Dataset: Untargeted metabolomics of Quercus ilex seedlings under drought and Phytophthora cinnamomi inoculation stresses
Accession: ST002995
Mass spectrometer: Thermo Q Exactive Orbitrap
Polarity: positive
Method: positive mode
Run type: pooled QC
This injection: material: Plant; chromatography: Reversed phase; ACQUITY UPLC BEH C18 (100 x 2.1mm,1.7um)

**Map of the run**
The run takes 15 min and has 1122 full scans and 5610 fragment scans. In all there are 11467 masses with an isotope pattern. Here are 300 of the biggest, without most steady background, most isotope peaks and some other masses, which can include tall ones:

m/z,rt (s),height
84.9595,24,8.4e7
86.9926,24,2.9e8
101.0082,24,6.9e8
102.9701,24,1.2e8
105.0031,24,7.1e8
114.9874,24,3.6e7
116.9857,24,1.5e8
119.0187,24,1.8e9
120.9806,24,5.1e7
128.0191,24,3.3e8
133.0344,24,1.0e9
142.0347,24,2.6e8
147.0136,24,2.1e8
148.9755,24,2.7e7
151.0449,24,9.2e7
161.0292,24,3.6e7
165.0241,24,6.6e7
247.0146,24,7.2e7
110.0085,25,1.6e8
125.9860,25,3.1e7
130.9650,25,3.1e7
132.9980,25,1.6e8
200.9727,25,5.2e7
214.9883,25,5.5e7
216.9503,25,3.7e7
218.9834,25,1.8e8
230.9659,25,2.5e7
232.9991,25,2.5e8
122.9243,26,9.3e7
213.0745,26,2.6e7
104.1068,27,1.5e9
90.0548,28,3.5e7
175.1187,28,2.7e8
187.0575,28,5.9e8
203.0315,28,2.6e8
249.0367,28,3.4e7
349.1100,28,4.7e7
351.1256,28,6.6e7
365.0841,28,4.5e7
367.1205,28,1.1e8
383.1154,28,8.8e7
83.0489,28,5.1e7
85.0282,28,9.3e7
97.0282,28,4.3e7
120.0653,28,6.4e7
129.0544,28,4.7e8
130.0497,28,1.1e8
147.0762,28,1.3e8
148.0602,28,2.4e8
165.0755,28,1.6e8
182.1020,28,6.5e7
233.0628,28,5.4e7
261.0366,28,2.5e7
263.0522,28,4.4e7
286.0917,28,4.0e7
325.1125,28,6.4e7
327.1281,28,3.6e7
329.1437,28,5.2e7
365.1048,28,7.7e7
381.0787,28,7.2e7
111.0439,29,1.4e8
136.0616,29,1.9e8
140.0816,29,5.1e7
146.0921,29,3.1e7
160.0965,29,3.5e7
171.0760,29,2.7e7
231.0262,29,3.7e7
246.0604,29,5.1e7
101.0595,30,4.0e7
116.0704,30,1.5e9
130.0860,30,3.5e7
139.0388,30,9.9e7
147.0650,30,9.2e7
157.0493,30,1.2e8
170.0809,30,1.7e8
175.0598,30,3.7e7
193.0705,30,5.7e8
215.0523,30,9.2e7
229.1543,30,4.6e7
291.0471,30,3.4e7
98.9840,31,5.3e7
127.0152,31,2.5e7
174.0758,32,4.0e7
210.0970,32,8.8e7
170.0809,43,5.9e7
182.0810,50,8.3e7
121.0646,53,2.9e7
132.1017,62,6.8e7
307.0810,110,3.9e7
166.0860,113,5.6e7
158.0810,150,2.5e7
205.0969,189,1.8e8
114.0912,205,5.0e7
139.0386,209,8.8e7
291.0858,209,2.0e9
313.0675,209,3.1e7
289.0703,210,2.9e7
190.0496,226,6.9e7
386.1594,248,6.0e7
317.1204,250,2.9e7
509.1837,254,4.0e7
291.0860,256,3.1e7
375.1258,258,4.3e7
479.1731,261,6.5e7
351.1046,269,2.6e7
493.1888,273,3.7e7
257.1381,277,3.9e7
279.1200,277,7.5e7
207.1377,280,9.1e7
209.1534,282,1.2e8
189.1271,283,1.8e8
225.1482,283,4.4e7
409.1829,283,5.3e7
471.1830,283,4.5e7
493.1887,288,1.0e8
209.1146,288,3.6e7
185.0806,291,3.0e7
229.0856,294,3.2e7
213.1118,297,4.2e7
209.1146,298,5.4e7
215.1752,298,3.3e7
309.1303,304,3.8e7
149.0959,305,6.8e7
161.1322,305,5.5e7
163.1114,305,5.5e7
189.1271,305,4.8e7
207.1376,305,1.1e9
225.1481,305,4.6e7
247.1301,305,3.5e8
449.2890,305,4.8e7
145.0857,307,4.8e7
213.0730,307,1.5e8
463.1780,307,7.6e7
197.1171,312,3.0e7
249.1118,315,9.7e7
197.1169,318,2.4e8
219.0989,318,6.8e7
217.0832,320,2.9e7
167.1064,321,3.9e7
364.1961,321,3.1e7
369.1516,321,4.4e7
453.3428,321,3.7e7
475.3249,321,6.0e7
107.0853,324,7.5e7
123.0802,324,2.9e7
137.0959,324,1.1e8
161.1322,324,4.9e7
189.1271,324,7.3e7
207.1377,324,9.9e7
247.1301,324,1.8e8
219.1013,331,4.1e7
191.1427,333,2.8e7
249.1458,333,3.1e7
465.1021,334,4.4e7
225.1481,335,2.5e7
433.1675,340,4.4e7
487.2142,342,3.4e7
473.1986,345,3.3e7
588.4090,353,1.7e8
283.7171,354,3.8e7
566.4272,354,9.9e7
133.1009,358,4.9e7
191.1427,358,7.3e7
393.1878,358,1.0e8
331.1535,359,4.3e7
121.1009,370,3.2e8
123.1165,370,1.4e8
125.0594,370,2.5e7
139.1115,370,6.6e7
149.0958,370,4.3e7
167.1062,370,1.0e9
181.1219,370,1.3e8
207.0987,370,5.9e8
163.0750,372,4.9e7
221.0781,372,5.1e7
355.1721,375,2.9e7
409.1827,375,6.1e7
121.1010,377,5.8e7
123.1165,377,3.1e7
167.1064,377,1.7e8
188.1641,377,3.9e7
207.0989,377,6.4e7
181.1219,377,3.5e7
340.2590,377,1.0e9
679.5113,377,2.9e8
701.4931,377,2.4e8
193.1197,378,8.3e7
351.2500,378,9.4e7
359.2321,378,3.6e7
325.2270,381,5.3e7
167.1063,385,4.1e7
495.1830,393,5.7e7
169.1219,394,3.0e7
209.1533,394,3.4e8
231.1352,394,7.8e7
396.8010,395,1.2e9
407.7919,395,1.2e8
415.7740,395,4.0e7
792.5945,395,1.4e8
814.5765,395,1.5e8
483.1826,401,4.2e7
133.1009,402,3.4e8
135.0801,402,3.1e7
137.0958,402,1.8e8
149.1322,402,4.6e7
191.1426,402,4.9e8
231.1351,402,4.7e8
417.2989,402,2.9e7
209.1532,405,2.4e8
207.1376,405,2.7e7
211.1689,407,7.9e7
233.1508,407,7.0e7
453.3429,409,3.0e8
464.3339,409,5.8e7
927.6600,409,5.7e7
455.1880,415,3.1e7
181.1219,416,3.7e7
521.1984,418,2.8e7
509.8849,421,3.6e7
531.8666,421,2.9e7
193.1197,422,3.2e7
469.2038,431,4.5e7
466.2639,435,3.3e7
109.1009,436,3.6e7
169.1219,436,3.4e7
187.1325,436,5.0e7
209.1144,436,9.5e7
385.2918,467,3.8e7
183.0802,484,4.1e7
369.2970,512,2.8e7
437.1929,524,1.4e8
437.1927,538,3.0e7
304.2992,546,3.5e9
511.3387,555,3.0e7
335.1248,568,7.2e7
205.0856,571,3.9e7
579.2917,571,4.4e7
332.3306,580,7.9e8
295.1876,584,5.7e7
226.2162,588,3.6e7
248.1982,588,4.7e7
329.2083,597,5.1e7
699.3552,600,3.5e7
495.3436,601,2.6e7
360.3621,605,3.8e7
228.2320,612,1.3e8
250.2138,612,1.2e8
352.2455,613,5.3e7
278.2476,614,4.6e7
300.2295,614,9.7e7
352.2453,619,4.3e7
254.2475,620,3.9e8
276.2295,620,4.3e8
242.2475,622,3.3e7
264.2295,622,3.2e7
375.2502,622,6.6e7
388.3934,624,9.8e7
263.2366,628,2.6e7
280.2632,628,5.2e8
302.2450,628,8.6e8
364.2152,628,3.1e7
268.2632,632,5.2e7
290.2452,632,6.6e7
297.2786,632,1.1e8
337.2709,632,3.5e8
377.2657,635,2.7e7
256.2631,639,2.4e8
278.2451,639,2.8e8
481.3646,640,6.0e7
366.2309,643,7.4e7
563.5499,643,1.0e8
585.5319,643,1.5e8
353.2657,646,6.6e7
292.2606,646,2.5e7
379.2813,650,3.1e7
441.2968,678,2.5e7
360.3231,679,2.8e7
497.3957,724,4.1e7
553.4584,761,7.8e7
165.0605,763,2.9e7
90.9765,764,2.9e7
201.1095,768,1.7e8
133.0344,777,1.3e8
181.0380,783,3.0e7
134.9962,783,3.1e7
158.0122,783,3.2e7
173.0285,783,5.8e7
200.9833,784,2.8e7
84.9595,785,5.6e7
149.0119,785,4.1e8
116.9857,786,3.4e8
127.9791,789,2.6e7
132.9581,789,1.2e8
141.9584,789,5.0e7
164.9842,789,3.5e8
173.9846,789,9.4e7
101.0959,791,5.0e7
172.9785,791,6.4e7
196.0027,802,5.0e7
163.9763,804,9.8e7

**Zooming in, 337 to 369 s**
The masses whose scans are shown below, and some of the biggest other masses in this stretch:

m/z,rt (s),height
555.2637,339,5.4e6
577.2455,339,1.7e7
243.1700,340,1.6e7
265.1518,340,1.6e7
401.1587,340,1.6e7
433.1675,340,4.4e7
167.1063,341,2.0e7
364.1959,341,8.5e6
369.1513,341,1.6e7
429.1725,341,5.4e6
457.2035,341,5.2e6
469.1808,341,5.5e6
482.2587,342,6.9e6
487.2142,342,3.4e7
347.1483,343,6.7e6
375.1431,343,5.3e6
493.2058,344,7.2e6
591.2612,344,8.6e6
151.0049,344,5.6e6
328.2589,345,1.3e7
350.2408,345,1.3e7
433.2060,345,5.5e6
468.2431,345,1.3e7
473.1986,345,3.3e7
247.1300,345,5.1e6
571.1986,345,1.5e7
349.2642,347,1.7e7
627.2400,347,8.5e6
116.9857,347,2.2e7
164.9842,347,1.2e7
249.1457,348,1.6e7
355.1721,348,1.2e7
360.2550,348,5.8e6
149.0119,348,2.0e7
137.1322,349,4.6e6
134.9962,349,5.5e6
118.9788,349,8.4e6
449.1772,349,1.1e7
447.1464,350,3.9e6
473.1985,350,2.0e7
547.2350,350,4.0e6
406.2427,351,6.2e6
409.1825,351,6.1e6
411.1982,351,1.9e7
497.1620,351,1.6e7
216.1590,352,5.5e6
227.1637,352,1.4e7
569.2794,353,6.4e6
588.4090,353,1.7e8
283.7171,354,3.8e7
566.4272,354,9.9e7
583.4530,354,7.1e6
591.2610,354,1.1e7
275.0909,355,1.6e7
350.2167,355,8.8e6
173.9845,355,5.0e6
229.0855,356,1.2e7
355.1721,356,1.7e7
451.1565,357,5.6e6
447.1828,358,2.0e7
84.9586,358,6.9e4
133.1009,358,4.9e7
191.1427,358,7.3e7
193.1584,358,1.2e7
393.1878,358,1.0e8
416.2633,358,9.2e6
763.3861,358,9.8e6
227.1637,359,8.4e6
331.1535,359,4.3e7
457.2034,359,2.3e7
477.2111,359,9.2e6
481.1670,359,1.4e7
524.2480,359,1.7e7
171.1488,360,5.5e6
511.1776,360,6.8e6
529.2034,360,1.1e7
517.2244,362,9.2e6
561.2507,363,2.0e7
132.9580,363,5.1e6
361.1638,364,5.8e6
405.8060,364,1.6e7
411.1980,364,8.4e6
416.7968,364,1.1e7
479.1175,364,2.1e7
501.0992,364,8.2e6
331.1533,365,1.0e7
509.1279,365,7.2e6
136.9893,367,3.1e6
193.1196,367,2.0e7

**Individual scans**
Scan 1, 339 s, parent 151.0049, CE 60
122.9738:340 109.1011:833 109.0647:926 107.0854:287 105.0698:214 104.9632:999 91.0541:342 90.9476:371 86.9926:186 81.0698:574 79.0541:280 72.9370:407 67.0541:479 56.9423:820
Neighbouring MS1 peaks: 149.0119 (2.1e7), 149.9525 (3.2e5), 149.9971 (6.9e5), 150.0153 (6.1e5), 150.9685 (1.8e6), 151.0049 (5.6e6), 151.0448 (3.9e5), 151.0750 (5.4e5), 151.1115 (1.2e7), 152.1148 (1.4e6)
Precursor loses C2H4 to 122.9738, C2H6O to 104.9632. The spectrum may be mixed.

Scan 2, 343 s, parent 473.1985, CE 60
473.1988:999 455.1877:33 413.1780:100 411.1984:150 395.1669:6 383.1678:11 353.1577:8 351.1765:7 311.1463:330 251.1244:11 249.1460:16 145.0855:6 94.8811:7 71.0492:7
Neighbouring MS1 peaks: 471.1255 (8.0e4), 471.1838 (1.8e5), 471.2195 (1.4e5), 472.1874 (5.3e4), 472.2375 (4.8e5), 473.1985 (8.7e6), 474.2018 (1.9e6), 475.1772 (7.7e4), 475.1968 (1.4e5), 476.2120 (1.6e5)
Likely formula C20H34O11 ([M+Na]+, ion C20H34NaO11+).
Candidates for C20H34O11 [M+Na]+, with the chance of each: CC(CC=CCC(C)C(CC(=O)O)OC1OC(CO)C(O)C(O)C1O)C(O)CC(=O)O (0.15) | none of these (0.85)
Annotated peaks: m/z 249.1460 C13H22NaO3+ | m/z 311.1463 C14H24NaO6+ | m/z 411.1984 C19H32NaO8+ (loss of CH2O3) | m/z 413.1780 C18H30NaO9+ (loss of C2H4O2) | m/z 455.1877 C20H32NaO10+ (loss of H2O) | m/z 473.1988 precursor

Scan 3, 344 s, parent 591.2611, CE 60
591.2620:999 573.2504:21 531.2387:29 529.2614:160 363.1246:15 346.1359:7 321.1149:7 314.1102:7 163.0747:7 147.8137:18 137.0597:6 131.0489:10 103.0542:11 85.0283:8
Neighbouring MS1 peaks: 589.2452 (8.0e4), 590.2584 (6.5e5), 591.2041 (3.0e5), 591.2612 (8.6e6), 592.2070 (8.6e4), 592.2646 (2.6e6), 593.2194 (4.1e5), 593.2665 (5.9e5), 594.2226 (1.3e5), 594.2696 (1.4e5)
Likely formula C25H44O14 ([M+Na]+, ion C25H44NaO14+). This scan alone may not settle the call.
Annotated peaks: m/z 85.0283 C4H5O2+ | m/z 103.0542 C8H7+ | m/z 131.0489 C9H7O+ | m/z 163.0747 C10H11O2+ | m/z 321.1149 C11H22NaO9+ | m/z 529.2614 C24H42NaO11+ (loss of CH2O3) | m/z 573.2504 C25H42NaO13+ (loss of H2O) | m/z 591.2620 precursor

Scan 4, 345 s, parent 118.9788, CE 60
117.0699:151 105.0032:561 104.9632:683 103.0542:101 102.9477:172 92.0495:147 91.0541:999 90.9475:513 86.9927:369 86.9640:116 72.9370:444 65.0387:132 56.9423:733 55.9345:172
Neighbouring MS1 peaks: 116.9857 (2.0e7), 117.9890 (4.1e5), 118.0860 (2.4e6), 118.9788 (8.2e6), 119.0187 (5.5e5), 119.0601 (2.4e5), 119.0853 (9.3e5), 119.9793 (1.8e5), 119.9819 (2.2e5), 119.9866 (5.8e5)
Reads as inorganic or metal-containing ion.

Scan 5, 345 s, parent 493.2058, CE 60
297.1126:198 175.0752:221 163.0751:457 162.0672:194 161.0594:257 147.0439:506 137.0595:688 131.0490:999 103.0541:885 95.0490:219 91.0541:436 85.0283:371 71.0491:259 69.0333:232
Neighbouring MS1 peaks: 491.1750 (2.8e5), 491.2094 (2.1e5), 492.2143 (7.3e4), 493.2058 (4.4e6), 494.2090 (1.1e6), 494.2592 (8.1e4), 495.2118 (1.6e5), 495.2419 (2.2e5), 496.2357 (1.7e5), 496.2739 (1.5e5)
Likely formula C25H32O10 ([M+H]+, ion C25H33O10+).
Annotated peaks: m/z 69.0333 C4H5O+ | m/z 71.0491 C4H7O+ | m/z 85.0283 C4H5O2+ | m/z 91.0541 C7H7+ | m/z 95.0490 C6H7O+ | m/z 103.0541 C8H7+ | m/z 131.0490 C9H7O+ | m/z 137.0595 C8H9O2+ | m/z 147.0439 C9H7O2+ | m/z 161.0594 C10H9O2+ | m/z 162.0672 C10H10O2+• | m/z 163.0751 C10H11O2+ | m/z 175.0752 C11H11O2+ | m/z 297.1126 C18H17O4+

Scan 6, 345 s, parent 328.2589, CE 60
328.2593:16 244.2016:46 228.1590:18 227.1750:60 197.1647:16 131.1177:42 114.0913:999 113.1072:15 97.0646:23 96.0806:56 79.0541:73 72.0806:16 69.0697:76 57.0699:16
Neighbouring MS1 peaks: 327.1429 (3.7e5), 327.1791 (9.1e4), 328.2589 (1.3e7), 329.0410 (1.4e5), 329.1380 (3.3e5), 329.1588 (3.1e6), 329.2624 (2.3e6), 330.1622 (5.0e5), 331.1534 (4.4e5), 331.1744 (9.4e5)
Likely formula C17H33N3O3 ([M+H]+, ion C17H34N3O3+). Class: Fatty Acyls.
Candidates for C17H33N3O3 [M+H]+, with the chance of each: CCCCC(=O)NCCCCCC(=O)NCCCCCC(N)=O (in silico) (0.15) | none of these (0.85)
Annotated peaks: m/z 69.0697 C5H9+ | m/z 79.0541 C6H7+ | m/z 96.0806 C6H10N+ | m/z 114.0913 C6H12NO+ | m/z 131.1177 C6H15N2O+ | m/z 227.1750 C12H23N2O2+ | m/z 244.2016 C12H26N3O2+ (loss of C5H8O) | m/z 328.2593 precursor

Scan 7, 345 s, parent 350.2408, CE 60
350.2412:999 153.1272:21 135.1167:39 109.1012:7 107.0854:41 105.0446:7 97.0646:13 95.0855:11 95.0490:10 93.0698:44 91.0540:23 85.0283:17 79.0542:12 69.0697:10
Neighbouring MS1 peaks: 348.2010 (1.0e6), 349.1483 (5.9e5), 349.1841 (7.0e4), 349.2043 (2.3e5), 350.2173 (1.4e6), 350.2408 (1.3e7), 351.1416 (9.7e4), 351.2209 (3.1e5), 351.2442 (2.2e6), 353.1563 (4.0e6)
Comes out with scan 6, and the two masses fit one molecule, C17H33N3O3, as [M+H]+ there and [M+Na]+ here. The ion is then C17H33N3NaO3+.
Annotated peaks: m/z 69.0697 C5H9+ | m/z 79.0542 C6H7+ | m/z 85.0283 C4H5O2+ | m/z 91.0540 C7H7+ | m/z 93.0698 C7H9+ | m/z 95.0490 C6H7O+ | m/z 95.0855 C7H11+ | m/z 97.0646 C6H9O+ | m/z 105.0446 C6H5N2+ | m/z 107.0854 C8H11+ | m/z 109.1012 C8H13+ | m/z 135.1167 C10H15+ | m/z 153.1272 C10H17O+ | m/z 350.2412 precursor

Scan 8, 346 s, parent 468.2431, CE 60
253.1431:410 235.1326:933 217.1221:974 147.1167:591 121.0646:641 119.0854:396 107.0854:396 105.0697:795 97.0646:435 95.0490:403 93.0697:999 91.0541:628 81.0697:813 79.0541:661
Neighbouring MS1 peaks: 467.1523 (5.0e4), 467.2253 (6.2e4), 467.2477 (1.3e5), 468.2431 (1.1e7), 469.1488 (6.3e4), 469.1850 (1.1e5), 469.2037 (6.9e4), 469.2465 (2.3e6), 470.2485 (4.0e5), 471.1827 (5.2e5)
Comes out with scan 2, and together they fit one molecule, C20H34O11, as [M+Na]+ there and [M+NH4]+ here. So this ion is probably C20H38NO11+.
Annotated peaks: m/z 79.0541 C6H7+ | m/z 81.0697 C6H9+ | m/z 91.0541 C7H7+ | m/z 93.0697 C7H9+ | m/z 95.0490 C6H7O+ | m/z 97.0646 C6H9O+ | m/z 105.0697 C8H9+ | m/z 107.0854 C8H11+ | m/z 119.0854 C9H11+ | m/z 121.0646 C8H9O+ | m/z 147.1167 C11H15+ | m/z 217.1221 C14H17O2+ | m/z 235.1326 C14H19O3+ | m/z 253.1431 C14H21O4+

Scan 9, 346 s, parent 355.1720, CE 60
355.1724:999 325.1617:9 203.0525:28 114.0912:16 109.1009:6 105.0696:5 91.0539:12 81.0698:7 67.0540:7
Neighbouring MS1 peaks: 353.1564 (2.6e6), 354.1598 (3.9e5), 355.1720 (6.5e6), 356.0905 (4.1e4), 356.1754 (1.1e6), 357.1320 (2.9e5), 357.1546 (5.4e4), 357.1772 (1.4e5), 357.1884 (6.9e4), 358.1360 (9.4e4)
Likely formula C16H28O7 ([M+Na]+, ion C16H28NaO7+).
Candidates for C16H28O7 [M+Na]+, with the chance of each: 2,6-Fenchanediol 2-O-b-glucoside, CC1(C)C2CC(O)C(C)(C2)C1OC1OC(CO)C(O)C(O)C1O (0.10) | CC1(C)C2CC(OC3OC(CO)C(O)C(O)C3O)C1(C)CC2O (0.06) | CC1(C)C2CC(O)C1(C)CC2OC1OC(CO)C(O)C(O)C1O (0.05) | CC1(C)C2CC(O)C1(C)C(OC1OC(CO)C(O)C(O)C1O)C2 (0.03) | none of these (0.76)
Annotated peaks: m/z 67.0540 C5H7+ | m/z 81.0698 C6H9+ | m/z 91.0539 C7H7+ | m/z 105.0696 C8H9+ | m/z 109.1009 C8H13+ | m/z 203.0525 C6H12NaO6+ | m/z 325.1617 C15H26NaO6+ (loss of CH2O) | m/z 355.1724 precursor

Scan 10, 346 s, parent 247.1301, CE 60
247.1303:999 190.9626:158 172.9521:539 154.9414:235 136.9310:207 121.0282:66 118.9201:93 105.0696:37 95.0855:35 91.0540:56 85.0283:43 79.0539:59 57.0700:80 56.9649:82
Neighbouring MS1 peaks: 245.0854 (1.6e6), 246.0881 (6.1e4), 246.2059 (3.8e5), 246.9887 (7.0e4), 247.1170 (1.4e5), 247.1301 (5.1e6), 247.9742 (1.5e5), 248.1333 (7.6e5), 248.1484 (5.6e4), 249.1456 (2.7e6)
Ion formula C13H20NaO3+; adduct and structure open. This ion alone may not settle the call. Some main peaks are unassigned, so the spectrum may be mixed.

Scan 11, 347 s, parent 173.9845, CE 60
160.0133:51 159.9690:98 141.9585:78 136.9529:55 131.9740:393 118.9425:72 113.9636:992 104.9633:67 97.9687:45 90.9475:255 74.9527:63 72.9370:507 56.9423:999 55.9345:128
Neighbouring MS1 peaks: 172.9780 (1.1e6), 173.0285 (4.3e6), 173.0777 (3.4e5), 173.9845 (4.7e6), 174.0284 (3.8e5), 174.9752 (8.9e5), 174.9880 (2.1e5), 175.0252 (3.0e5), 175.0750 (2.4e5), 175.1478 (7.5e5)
Reads as inorganic or metal-containing ion.

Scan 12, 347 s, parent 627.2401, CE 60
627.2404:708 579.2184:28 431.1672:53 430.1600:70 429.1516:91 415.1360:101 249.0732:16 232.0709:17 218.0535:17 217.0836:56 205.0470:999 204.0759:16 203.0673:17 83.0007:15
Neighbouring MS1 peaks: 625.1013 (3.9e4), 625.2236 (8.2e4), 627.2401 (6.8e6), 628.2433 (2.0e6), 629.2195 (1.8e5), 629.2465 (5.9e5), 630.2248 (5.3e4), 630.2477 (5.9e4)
Likely formula C31H40O12 ([M+Na]+, ion C31H40NaO12+).
Candidates for C31H40O12 [M+Na]+, with the chance of each: COc1cc(C(O)C(CO)Oc2c(OC)cc(C(O)C(CO)Oc3ccc(CCCO)cc3OC)cc2OC)ccc1O (in silico) (0.16) | COc1cc(C(O)C(CO)Oc2ccc(C(O)C(CO)Oc3c(OC)cc(CCCO)cc3OC)cc2OC)ccc1O (0.15) | none of these (0.69)
Annotated peaks: m/z 205.0470 C9H10NaO4+ | m/z 217.0836 C11H14NaO3+ | m/z 415.1360 C20H24NaO8+ | m/z 429.1516 C21H26NaO8+ | m/z 431.1672 C21H28NaO8+ | m/z 627.2404 precursor

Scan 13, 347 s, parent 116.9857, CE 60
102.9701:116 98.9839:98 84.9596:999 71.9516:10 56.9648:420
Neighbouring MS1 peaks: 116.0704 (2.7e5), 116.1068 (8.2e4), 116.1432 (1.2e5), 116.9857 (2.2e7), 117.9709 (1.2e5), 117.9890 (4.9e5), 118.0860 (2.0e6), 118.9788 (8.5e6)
Reads as inorganic or metal-containing ion.

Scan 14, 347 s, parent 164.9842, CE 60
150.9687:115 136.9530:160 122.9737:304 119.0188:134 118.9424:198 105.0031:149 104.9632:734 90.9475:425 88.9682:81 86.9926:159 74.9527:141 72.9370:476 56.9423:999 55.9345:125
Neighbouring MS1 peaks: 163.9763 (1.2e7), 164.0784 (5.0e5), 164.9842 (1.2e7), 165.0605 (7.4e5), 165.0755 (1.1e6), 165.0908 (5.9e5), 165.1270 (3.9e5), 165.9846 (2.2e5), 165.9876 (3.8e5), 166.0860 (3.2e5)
Reads as inorganic or metal-containing ion.

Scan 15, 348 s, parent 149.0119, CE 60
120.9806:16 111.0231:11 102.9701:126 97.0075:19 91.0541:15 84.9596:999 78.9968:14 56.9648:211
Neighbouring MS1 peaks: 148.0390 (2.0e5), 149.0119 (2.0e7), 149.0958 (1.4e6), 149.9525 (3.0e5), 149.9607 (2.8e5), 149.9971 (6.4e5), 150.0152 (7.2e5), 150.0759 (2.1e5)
Reads as calcium adduct ion (CaC3H9O4+).

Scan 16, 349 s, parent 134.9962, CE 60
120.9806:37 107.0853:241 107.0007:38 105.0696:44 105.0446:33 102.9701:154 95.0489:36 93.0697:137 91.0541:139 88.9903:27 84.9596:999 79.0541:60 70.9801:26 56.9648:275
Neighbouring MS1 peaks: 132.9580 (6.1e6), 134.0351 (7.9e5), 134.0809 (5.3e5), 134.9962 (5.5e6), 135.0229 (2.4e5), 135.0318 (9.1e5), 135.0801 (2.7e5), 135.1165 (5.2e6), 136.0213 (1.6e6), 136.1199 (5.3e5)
Reads as calcium adduct ion (CaC2H7O4+). The spectrum may be mixed.

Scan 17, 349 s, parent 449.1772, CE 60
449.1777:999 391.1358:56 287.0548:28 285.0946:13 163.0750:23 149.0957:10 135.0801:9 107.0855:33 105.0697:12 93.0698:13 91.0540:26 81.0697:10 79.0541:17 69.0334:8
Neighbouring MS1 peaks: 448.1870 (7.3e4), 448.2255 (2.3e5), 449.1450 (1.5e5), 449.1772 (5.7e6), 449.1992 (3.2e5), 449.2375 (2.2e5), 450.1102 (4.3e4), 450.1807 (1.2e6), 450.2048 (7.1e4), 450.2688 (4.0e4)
Likely formula C21H30O9 ([M+Na]+, ion C21H30NaO9+).
Annotated peaks: m/z 69.0334 C4H5O+ | m/z 79.0541 C6H7+ | m/z 81.0697 C6H9+ | m/z 91.0540 C7H7+ | m/z 93.0698 C7H9+ | m/z 105.0697 C8H9+ | m/z 107.0855 C8H11+ | m/z 135.0801 C9H11O+ | m/z 149.0957 C10H13O+ | m/z 163.0750 C10H11O2+ | m/z 285.0946 C11H18NaO7+ | m/z 391.1358 C18H24NaO8+ (loss of C3H6O) | m/z 449.1777 precursor

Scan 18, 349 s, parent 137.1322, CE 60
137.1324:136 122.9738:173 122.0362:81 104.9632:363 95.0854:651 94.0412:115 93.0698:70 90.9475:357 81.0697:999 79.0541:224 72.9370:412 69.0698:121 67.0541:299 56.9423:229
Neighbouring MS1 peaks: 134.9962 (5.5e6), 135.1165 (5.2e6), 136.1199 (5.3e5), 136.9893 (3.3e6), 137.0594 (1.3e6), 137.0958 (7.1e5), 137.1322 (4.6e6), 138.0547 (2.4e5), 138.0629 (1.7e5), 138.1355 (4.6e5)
Ion formula C10H17+; adduct and structure open.
Annotated peaks: m/z 67.0541 C5H7+ (loss of C5H10) | m/z 69.0698 C5H9+ (loss of C5H8) | m/z 79.0541 C6H7+ (loss of C4H10) | m/z 81.0697 C6H9+ (loss of C4H8) | m/z 93.0698 C7H9+ (loss of C3H8) | m/z 95.0854 C7H11+ (loss of C3H6) | m/z 137.1324 precursor

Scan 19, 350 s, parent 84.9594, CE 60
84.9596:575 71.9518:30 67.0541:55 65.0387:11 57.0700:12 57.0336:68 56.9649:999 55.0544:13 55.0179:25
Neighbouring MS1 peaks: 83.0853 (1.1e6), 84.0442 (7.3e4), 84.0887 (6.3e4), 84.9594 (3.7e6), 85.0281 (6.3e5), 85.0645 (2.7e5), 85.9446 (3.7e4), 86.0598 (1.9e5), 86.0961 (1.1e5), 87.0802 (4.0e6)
Reads as inorganic or metal-containing ion.

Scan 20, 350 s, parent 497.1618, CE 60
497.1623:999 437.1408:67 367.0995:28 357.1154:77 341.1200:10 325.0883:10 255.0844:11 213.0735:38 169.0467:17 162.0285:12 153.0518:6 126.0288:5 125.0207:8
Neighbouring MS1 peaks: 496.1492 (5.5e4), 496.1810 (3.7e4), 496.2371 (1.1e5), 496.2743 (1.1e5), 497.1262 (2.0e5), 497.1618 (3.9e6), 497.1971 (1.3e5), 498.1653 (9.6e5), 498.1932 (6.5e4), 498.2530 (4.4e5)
Likely formula C21H30O12 ([M+Na]+, ion C21H30NaO12+).
Annotated peaks: m/z 125.0207 C4H6NaO3+ | m/z 153.0518 C6H10NaO3+ | m/z 162.0285 C7H7NaO3+• | m/z 169.0467 C6H10NaO4+ | m/z 213.0735 C8H14NaO5+ | m/z 255.0844 C10H16NaO6+ | m/z 325.0883 C13H18NaO8+ | m/z 341.1200 C14H22NaO8+ | m/z 357.1154 C14H22NaO9+ | m/z 367.0995 C15H20NaO9+ | m/z 437.1408 C19H26NaO10+ (loss of C2H4O2) | m/z 497.1623 precursor

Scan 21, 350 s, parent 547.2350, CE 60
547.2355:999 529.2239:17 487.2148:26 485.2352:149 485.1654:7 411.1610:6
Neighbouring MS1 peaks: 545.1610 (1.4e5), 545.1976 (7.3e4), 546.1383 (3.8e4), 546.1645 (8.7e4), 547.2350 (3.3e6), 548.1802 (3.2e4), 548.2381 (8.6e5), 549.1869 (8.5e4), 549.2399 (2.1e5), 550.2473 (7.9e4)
Likely formula C23H40O13 ([M+Na]+, ion C23H40NaO13+). This ion alone may not settle the call.
Annotated peaks: m/z 411.1610 C18H28NaO9+ | m/z 485.2352 C22H38NaO10+ (loss of CH2O3) | m/z 487.2148 C21H36NaO11+ (loss of C2H4O2) | m/z 529.2239 C23H38NaO12+ (loss of H2O) | m/z 547.2355 precursor

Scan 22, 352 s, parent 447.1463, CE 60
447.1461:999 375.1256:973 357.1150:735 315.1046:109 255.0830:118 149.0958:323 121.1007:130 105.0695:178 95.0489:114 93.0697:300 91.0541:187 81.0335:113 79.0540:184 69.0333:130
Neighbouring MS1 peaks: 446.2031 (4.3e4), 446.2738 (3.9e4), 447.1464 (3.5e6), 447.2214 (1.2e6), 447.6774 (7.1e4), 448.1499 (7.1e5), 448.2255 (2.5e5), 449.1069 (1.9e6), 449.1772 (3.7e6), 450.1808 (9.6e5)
Likely formula C17H28O12 ([M+Na]+, ion C17H28NaO12+).
Candidates for C17H28O12 [M+Na]+, with the chance of each: CC(O)C(=O)OCC(COC(=O)C(C)O)(COC(=O)C(C)O)COC(=O)C(C)O (0.10) | O=C(O)CCOCC(COCCC(=O)O)(COCCC(=O)O)COCCC(=O)O (0.08) | none of these (0.82)
Annotated peaks: m/z 69.0333 C4H5O+ | m/z 79.0540 C6H7+ | m/z 81.0335 C5H5O+ | m/z 91.0541 C7H7+ | m/z 93.0697 C7H9+ | m/z 95.0489 C6H7O+ | m/z 105.0695 C8H9+ | m/z 121.1007 C9H13+ | m/z 149.0958 C10H13O+ | m/z 255.0830 C10H16NaO6+ | m/z 315.1046 C12H20NaO8+ | m/z 357.1150 C14H22NaO9+ (loss of C3H6O3) | m/z 375.1256 C14H24NaO10+ (loss of C3H4O2) | m/z 447.1461 precursor

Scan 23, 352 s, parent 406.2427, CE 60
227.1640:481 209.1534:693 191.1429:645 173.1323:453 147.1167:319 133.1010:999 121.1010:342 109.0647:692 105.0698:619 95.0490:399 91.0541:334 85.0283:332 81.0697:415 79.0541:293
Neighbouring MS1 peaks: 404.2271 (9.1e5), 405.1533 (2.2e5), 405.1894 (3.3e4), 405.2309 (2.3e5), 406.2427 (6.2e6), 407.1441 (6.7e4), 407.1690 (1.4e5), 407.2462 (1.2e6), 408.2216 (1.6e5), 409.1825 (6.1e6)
Likely formula C19H32O8 ([M+NH4]+, ion C19H36NO8+).
Annotated peaks: m/z 79.0541 C6H7+ | m/z 81.0697 C6H9+ | m/z 85.0283 C4H5O2+ | m/z 91.0541 C7H7+ | m/z 95.0490 C6H7O+ | m/z 105.0698 C8H9+ | m/z 109.0647 C7H9O+ | m/z 121.1010 C9H13+ | m/z 133.1010 C10H13+ | m/z 147.1167 C11H15+ | m/z 173.1323 C13H17+ | m/z 191.1429 C13H19O+ | m/z 209.1534 C13H21O2+ | m/z 227.1640 C13H23O3+

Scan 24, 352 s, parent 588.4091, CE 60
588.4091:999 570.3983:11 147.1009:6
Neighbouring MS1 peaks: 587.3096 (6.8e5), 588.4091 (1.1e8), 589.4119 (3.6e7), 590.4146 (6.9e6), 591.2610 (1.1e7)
Tentatively O=C1CCCCCNC(=O)CCCCCNC(=O)CCCCCNC(=O)CCCCCNC(=O)CCCCCN1 (C30H55N5O5, [M+Na]+). This ion alone may not settle the call.
Annotated peaks: m/z 147.1009 C7H15O3+ | m/z 570.3983 C30H53N5NaO4+ (loss of H2O) | m/z 588.4091 precursor

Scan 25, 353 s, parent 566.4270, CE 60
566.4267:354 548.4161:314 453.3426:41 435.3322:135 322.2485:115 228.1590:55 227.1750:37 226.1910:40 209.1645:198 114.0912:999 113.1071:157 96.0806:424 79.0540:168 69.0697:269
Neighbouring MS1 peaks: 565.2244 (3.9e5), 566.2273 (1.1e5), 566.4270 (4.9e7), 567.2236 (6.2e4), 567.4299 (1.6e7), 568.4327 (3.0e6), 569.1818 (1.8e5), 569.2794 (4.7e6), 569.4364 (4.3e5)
Comes out with scan 24, and the two masses fit one molecule, C30H55N5O5, as [M+Na]+ there and [M+H]+ here. The ion is then C30H56N5O5+.
Annotated peaks: m/z 69.0697 C5H9+ | m/z 79.0540 C6H7+ | m/z 96.0806 C6H10N+ | m/z 113.1071 C6H13N2+ | m/z 114.0912 C6H12NO+ | m/z 209.1645 C12H21N2O+ | m/z 226.1910 C12H24N3O+ | m/z 228.1590 C12H22NO3+ | m/z 322.2485 C18H32N3O2+ | m/z 435.3322 C24H43N4O3+ | m/z 453.3426 C24H45N4O4+ | m/z 548.4161 C30H54N5O4+ (loss of H2O) | m/z 566.4267 precursor

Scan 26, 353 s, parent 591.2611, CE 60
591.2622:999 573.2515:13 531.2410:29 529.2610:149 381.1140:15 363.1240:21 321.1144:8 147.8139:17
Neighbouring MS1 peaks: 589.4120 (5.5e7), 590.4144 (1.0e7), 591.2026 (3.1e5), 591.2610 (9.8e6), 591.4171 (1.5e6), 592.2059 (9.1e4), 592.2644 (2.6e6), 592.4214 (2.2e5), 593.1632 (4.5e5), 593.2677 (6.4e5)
Likely formula C25H44O14 ([M+Na]+, ion C25H44NaO14+).
Annotated peaks: m/z 321.1144 C11H22NaO9+ | m/z 529.2610 C24H42NaO11+ (loss of CH2O3) | m/z 531.2410 C23H40NaO12+ (loss of C2H4O2) | m/z 573.2515 C25H42NaO13+ (loss of H2O) | m/z 591.2622 precursor

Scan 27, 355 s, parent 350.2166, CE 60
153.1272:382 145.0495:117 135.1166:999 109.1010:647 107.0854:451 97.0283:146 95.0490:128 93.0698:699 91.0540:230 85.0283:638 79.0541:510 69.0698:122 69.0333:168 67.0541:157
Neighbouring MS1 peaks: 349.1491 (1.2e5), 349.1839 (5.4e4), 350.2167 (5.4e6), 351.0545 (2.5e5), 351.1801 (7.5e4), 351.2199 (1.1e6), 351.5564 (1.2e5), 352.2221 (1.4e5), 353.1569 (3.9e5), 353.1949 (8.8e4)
Likely formula C16H28O7 ([M+NH4]+, ion C16H32NO7+). Class: Prenol lipids.
Annotated peaks: m/z 67.0541 C5H7+ | m/z 69.0333 C4H5O+ | m/z 69.0698 C5H9+ | m/z 79.0541 C6H7+ | m/z 85.0283 C4H5O2+ | m/z 91.0540 C7H7+ | m/z 93.0698 C7H9+ | m/z 95.0490 C6H7O+ | m/z 97.0283 C5H5O2+ | m/z 107.0854 C8H11+ | m/z 109.1010 C8H13+ | m/z 135.1166 C10H15+ | m/z 145.0495 C6H9O4+ | m/z 153.1272 C10H17O+

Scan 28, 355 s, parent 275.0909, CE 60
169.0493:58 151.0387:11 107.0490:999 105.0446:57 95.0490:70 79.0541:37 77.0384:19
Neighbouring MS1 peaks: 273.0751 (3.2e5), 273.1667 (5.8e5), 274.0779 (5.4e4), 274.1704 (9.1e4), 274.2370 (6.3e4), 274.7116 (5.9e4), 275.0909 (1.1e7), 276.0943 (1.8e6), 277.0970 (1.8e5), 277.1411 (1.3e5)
Level 2: phloretin | C15H14O5 | [M+H]+ | O=C(CCc1ccc(O)cc1)c1c(O)cc(O)cc1O.
Annotated peaks: m/z 77.0384 C6H5+ phenyl | m/z 79.0541 C6H7+ | m/z 107.0490 C7H7O+ hydroxybenzyl | m/z 151.0387 C8H7O3+ | m/z 169.0493 C8H9O4+ (*CC(=O)c1c(O)cc(O)cc1O)

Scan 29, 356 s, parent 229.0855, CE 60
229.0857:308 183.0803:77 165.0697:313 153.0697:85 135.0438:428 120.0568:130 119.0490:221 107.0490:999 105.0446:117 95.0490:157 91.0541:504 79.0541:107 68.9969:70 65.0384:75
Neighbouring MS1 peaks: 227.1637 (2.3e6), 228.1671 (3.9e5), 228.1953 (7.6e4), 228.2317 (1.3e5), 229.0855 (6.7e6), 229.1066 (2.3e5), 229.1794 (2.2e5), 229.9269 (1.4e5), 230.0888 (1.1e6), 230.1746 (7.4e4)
Likely formula C14H12O3 ([M+H]+, ion C14H13O3+). Class: Stilbenes.
Candidates for C14H12O3 [M+H]+, with the chance of each: Resveratrol, Oc1ccc(C=Cc2cc(O)cc(O)c2)cc1 (0.29) | 3-[(E)-2-(3-hydroxyphenyl)ethenyl]benzene-1,2-diol, Oc1cccc(C=Cc2cccc(O)c2O)c1 (0.08) | 4-[(E)-2-(4-hydroxyphenyl)ethenyl]benzene-1,2-diol, Oc1ccc(C=Cc2ccc(O)c(O)c2)cc1 (0.07) | none of these (0.56)
Annotated peaks: m/z 65.0384 C5H5+ | m/z 68.9969 C3HO2+ | m/z 79.0541 C6H7+ | m/z 91.0541 C7H7+ | m/z 95.0490 C6H7O+ | m/z 107.0490 C7H7O+ | m/z 119.0490 C8H7O+ | m/z 120.0568 C8H8O+• | m/z 135.0438 C8H7O2+ (loss of C6H6O) | m/z 153.0697 C12H9+ (loss of C2H4O3) | m/z 165.0697 C13H9+ (loss of CH2O2 + H2O) | m/z 183.0803 C13H11O+ (loss of CH2O2) | m/z 229.0857 precursor

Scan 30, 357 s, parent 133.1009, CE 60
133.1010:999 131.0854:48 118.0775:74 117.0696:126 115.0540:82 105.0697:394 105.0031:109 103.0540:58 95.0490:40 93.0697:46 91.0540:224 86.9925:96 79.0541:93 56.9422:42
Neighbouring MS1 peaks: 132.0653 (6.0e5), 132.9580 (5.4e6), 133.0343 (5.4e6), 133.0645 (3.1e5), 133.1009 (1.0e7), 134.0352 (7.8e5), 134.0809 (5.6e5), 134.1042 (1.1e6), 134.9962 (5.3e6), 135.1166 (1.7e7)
Ion formula C10H13+; adduct and structure open.
Annotated peaks: m/z 79.0541 C6H7+ (loss of C4H6) | m/z 91.0540 C7H7+ (loss of C3H6) | m/z 93.0697 C7H9+ (loss of C3H4) | m/z 103.0540 C8H7+ (loss of C2H6) | m/z 105.0697 C8H9+ (loss of C2H4) | m/z 117.0696 C9H9+ (loss of CH4) | m/z 118.0775 C9H10+• | m/z 133.1010 precursor

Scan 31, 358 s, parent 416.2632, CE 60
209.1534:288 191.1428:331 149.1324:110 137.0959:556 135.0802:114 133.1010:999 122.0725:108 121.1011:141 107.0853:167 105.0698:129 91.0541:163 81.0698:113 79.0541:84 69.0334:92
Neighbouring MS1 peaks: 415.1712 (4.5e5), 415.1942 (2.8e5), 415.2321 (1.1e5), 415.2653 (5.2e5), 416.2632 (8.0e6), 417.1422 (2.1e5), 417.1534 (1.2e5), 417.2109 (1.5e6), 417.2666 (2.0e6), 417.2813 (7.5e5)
Likely formula C21H34O7 ([M+NH4]+, ion C21H38NO7+).
Annotated peaks: m/z 69.0334 C4H5O+ | m/z 79.0541 C6H7+ | m/z 81.0698 C6H9+ | m/z 91.0541 C7H7+ | m/z 105.0698 C8H9+ | m/z 107.0853 C8H11+ | m/z 121.1011 C9H13+ | m/z 122.0725 C8H10O+• | m/z 133.1010 C10H13+ | m/z 135.0802 C9H11O+ | m/z 137.0959 C9H13O+ | m/z 149.1324 C11H17+ | m/z 191.1428 C13H19O+ | m/z 209.1534 C13H21O2+

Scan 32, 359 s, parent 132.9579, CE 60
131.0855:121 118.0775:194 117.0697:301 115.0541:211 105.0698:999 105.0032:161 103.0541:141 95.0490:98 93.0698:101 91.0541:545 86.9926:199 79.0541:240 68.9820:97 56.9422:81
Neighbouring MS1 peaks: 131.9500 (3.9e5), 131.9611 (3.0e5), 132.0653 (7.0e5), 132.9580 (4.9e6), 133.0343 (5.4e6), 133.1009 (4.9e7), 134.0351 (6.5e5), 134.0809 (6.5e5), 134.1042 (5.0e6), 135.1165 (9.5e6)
Unknown. The spectrum may be mixed.

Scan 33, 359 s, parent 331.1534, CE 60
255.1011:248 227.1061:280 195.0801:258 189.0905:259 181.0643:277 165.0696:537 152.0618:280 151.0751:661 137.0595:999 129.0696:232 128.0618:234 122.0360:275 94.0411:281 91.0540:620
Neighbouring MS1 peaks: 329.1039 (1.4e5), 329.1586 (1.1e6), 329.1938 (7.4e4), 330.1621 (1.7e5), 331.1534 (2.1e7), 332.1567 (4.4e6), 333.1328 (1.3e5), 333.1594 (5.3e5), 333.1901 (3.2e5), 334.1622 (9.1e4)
Ion formula C19H23O5+; adduct and structure open.
Annotated peaks: m/z 91.0540 C7H7+ | m/z 94.0411 C6H6O+• | m/z 122.0360 C7H6O2+• | m/z 128.0618 C10H8+• | m/z 129.0696 C10H9+ | m/z 137.0595 C8H9O2+ | m/z 151.0751 C9H11O2+ | m/z 152.0618 C12H8+• | m/z 165.0696 C13H9+ | m/z 181.0643 C13H9O+ | m/z 189.0905 C12H13O2+ | m/z 195.0801 C14H11O+ | m/z 227.1061 C15H15O2+ | m/z 255.1011 C16H15O3+ (loss of C3H8O2)

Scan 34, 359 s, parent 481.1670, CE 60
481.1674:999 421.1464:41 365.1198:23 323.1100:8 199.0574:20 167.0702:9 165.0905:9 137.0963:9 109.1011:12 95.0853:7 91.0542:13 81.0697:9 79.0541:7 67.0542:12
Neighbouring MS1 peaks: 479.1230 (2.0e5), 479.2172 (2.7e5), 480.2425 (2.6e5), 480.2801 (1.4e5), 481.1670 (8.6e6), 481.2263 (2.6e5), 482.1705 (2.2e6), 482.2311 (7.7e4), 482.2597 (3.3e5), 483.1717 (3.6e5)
Likely formula C21H30O11 ([M+Na]+, ion C21H30NaO11+).
Candidates for C21H30O11 [M+Na]+, with the chance of each: COC(=O)CC(C)(O)CC(=O)OCC1OC(OCCc2ccc(O)cc2)C(O)C(O)C1O (in silico) (0.14) | CC(=O)OCC(OC(C)=O)C1OC(OC(C)=O)C(OC(C)=O)C2OC3(CCCCC3)OC12 (0.04) | COC1CC(=O)OC(C=CC(CC(OC(C)=O)C(C)OC(C)=O)OC(C)=O)C1OC(C)=O (0.04) | none of these (0.78)
Annotated peaks: m/z 67.0542 C5H7+ | m/z 79.0541 C6H7+ | m/z 81.0697 C6H9+ | m/z 91.0542 C7H7+ | m/z 95.0853 C7H11+ | m/z 109.1011 C8H13+ | m/z 137.0963 C9H13O+ | m/z 165.0905 C10H13O2+ | m/z 167.0702 C9H11O3+ | m/z 199.0574 C7H12NaO5+ | m/z 323.1100 C14H20NaO7+ | m/z 365.1198 C16H22NaO8+ | m/z 421.1464 C19H26NaO9+ (loss of C2H4O2) | m/z 481.1674 precursor

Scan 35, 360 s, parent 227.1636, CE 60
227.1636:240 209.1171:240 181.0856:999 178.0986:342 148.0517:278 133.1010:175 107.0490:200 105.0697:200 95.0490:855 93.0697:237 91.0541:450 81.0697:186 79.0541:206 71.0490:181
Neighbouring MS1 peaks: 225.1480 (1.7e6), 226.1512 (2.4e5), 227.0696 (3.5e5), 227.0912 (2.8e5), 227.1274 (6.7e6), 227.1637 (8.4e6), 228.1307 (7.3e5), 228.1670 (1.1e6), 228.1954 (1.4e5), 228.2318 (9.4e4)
Likely formula C13H22O3 ([M+H]+, ion C13H23O3+).
Annotated peaks: m/z 71.0490 C4H7O+ | m/z 79.0541 C6H7+ | m/z 81.0697 C6H9+ | m/z 91.0541 C7H7+ | m/z 93.0697 C7H9+ | m/z 95.0490 C6H7O+ | m/z 105.0697 C8H9+ | m/z 107.0490 C7H7O+ | m/z 133.1010 C10H13+ | m/z 227.1636 precursor

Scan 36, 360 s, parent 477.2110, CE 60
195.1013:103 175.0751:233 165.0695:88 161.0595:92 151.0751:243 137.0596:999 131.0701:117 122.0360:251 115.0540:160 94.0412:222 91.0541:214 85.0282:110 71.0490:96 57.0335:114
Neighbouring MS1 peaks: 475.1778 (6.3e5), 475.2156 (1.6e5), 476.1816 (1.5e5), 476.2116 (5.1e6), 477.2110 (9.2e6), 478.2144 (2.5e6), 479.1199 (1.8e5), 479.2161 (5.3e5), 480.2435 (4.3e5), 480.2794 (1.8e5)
Likely formula C25H32O9 ([M+H]+, ion C25H33O9+).
Annotated peaks: m/z 57.0335 C3H5O+ | m/z 71.0490 C4H7O+ | m/z 85.0282 C4H5O2+ | m/z 91.0541 C7H7+ | m/z 94.0412 C6H6O+• | m/z 115.0540 C9H7+ | m/z 122.0360 C7H6O2+• | m/z 131.0701 C6H11O3+ | m/z 137.0596 C8H9O2+ | m/z 151.0751 C9H11O2+ | m/z 161.0595 C10H9O2+ | m/z 165.0695 C13H9+ | m/z 175.0751 C11H11O2+ | m/z 195.1013 C11H15O3+

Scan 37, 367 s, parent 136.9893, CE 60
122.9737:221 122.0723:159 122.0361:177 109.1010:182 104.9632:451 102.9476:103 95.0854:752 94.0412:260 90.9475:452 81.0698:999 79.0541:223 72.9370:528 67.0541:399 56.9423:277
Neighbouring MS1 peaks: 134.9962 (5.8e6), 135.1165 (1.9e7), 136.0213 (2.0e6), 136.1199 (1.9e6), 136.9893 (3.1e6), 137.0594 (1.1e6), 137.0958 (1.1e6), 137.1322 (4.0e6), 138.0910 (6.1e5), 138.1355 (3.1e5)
Reads as iron adduct ion (FeC2H9O3+). The spectrum may be mixed.

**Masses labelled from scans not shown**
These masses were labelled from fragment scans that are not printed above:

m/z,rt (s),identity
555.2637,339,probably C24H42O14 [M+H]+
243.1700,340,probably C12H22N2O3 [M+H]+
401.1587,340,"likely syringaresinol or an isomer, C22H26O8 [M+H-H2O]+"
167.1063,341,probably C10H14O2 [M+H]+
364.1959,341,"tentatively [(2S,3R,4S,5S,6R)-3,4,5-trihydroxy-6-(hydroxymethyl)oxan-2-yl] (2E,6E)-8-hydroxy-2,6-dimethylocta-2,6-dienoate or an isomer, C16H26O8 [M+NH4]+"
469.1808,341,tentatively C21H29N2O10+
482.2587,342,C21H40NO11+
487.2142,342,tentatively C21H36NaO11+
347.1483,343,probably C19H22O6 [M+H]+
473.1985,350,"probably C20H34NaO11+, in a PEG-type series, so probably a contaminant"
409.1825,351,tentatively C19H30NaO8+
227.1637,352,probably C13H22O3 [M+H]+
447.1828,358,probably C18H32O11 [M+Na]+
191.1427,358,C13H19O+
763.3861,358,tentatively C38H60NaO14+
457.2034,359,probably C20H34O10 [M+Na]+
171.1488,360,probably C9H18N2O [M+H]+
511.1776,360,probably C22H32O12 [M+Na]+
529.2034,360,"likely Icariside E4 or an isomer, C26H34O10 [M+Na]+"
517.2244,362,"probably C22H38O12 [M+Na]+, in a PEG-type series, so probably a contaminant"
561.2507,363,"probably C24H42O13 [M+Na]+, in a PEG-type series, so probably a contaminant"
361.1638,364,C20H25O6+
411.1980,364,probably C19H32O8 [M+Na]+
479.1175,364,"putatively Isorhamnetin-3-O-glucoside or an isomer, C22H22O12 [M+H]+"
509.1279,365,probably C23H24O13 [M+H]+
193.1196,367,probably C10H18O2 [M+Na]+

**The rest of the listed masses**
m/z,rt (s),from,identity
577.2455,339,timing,probably [M+Na]+ of the molecule that gives 555.2637 (C24H42O14)
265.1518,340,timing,probably [M+Na]+ of the molecule that gives 243.1700 (C12H22N2O3)
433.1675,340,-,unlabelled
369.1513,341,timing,probably [M+Na]+ of the molecule that gives 364.1959 (C16H26O8)
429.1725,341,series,"probably a PEG-type polymer or detergent, one of a series 44.026 Da apart in neutral mass"
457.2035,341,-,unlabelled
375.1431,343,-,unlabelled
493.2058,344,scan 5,probably C25H32O10 [M+H]+
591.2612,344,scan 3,probably C25H44O14 [M+Na]+
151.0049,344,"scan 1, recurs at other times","unlabelled (perhaps background, or a peak's tail)"
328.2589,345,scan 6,probably C17H33N3O3 [M+H]+
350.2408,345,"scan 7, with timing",probably [M+Na]+ of the molecule that gives 328.2589 (C17H33N3O3)
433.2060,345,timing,probably [M+H-H2O]+ of the molecule that gives 468.2431 (C20H34O11)
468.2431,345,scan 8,probably C20H34O11 [M+NH4]+
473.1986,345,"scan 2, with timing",probably [M+Na]+ of the molecule that gives 468.2431 (C20H34O11)
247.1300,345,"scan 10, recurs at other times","probably C13H20NaO3+ (the spectrum may be mixed) (perhaps background, or a peak's tail)"
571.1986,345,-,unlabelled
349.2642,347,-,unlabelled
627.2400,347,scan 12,probably C31H40O12 [M+Na]+
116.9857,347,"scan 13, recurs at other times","probably an inorganic or metal-containing ion (perhaps background, or a peak's tail)"
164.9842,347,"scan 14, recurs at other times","probably an inorganic or metal-containing ion (perhaps background, or a peak's tail)"
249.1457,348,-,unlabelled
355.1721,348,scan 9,probably C16H28O7 [M+Na]+
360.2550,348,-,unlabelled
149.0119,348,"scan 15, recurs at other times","probably a calcium adduct ion (perhaps background, or a peak's tail)"
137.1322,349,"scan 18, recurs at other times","C10H17+ (perhaps background, or a peak's tail)"
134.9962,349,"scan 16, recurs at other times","probably a calcium adduct ion (perhaps background, or a peak's tail)"
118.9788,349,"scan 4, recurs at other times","probably an inorganic or metal-containing ion (perhaps background, or a peak's tail)"
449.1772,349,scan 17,probably C21H30O9 [M+Na]+
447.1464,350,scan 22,probably C17H28O12 [M+Na]+
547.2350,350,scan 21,probably C23H40O13 [M+Na]+
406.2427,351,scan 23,probably C19H32O8 [M+NH4]+
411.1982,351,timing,probably [M+Na]+ of the molecule that gives 406.2427 (C19H32O8)
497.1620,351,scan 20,probably C21H30O12 [M+Na]+
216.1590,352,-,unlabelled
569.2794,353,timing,probably [M+H]+ of the molecule that gives 591.2610 (C25H44O14)
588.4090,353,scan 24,"tentatively O=C1CCCCCNC(=O)CCCCCNC(=O)CCCCCNC(=O)CCCCCNC(=O)CCCCCN1, C30H55N5O5 [M+Na]+, usually a lab contaminant"
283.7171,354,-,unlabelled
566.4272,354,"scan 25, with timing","probably [M+H]+ of the molecule that gives 588.4090 (C30H55N5O5), usually a lab contaminant"
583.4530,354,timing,"probably [M+NH4]+ of the molecule that gives 588.4090 (C30H55N5O5), usually a lab contaminant"
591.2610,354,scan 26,probably C25H44O14 [M+Na]+
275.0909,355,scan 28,"putatively phloretin, C15H14O5 [M+H]+"
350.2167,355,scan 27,probably C16H28O7 [M+NH4]+
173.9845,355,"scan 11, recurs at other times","probably an inorganic or metal-containing ion (perhaps background, or a peak's tail)"
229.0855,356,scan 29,probably C14H12O3 [M+H]+
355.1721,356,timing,probably [M+Na]+ of the molecule that gives 350.2167 (C16H28O7)
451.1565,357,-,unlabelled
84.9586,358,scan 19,probably an inorganic or metal-containing ion
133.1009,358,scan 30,C10H13+
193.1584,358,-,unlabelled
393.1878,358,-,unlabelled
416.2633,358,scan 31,probably C21H34O7 [M+NH4]+
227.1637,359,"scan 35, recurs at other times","probably C13H22O3 [M+H]+ (perhaps background, or a peak's tail)"
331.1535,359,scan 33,C19H23O5+
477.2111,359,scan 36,probably C25H32O9 [M+H]+
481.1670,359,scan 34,probably C21H30O11 [M+Na]+
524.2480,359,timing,probably [M+NH4]+ of the molecule that gives 529.2034 (likely Icariside E4 or an isomer)
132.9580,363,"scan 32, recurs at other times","unlabelled (perhaps background, or a peak's tail)"
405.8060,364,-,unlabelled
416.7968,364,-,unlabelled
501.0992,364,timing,probably [M+Na]+ of the molecule that gives 479.1175 (putatively Isorhamnetin-3-O-glucoside or an isomer)
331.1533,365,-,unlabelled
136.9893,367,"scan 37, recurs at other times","probably an iron adduct ion (perhaps background, or a peak's tail)"

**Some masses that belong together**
- At 339 s, 2 masses probably come from one molecule, C24H42O14: 555.2637 [M+H]+ and 577.2455 [M+Na]+.
- At 340 s, 2 masses probably come from one molecule, C12H22N2O3: 243.1700 [M+H]+ and 265.1518 [M+Na]+.
- At 341 s, 2 masses probably come from one molecule, tentatively [(2S,3R,4S,5S,6R)-3,4,5-trihydroxy-6-(hydroxymethyl)oxan-2-yl] (2E,6E)-8-hydroxy-2,6-dimethylocta-2,6-dienoate or an isomer (C16H26O8): 364.1959 [M+NH4]+ and 369.1513 [M+Na]+.
- At 345 s, 2 masses probably come from one molecule, C17H33N3O3: 328.2589 [M+H]+ and 350.2408 [M+Na]+.
- At 345 s, 3 masses probably come from one molecule, C20H34O11: 468.2431 [M+NH4]+, 473.1986 [M+Na]+ and 433.2060 [M+H-H2O]+.
- At 351 s, 2 masses probably come from one molecule, C19H32O8: 406.2427 [M+NH4]+ and 411.1982 [M+Na]+.
- At 353 s, 3 masses probably come from one molecule, tentatively O=C1CCCCCNC(=O)CCCCCNC(=O)CCCCCNC(=O)CCCCCNC(=O)CCCCCN1 (C30H55N5O5), usually a lab contaminant: 588.4090 [M+Na]+, 566.4272 [M+H]+ and 583.4530 [M+NH4]+.
- At 354 s, 2 masses probably come from one molecule, C25H44O14: 591.2610 [M+Na]+ and 569.2794 [M+H]+.
- At 355 s, 2 masses probably come from one molecule, C16H28O7: 350.2167 [M+NH4]+ and 355.1721 [M+Na]+.
- At 360 s, 2 masses probably come from one molecule, likely Icariside E4 or an isomer (C26H34O10): 529.2034 [M+Na]+ and 524.2480 [M+NH4]+.
- At 364 s, 2 masses probably come from one molecule, putatively Isorhamnetin-3-O-glucoside or an isomer (C22H22O12): 479.1175 [M+H]+ and 501.0992 [M+Na]+.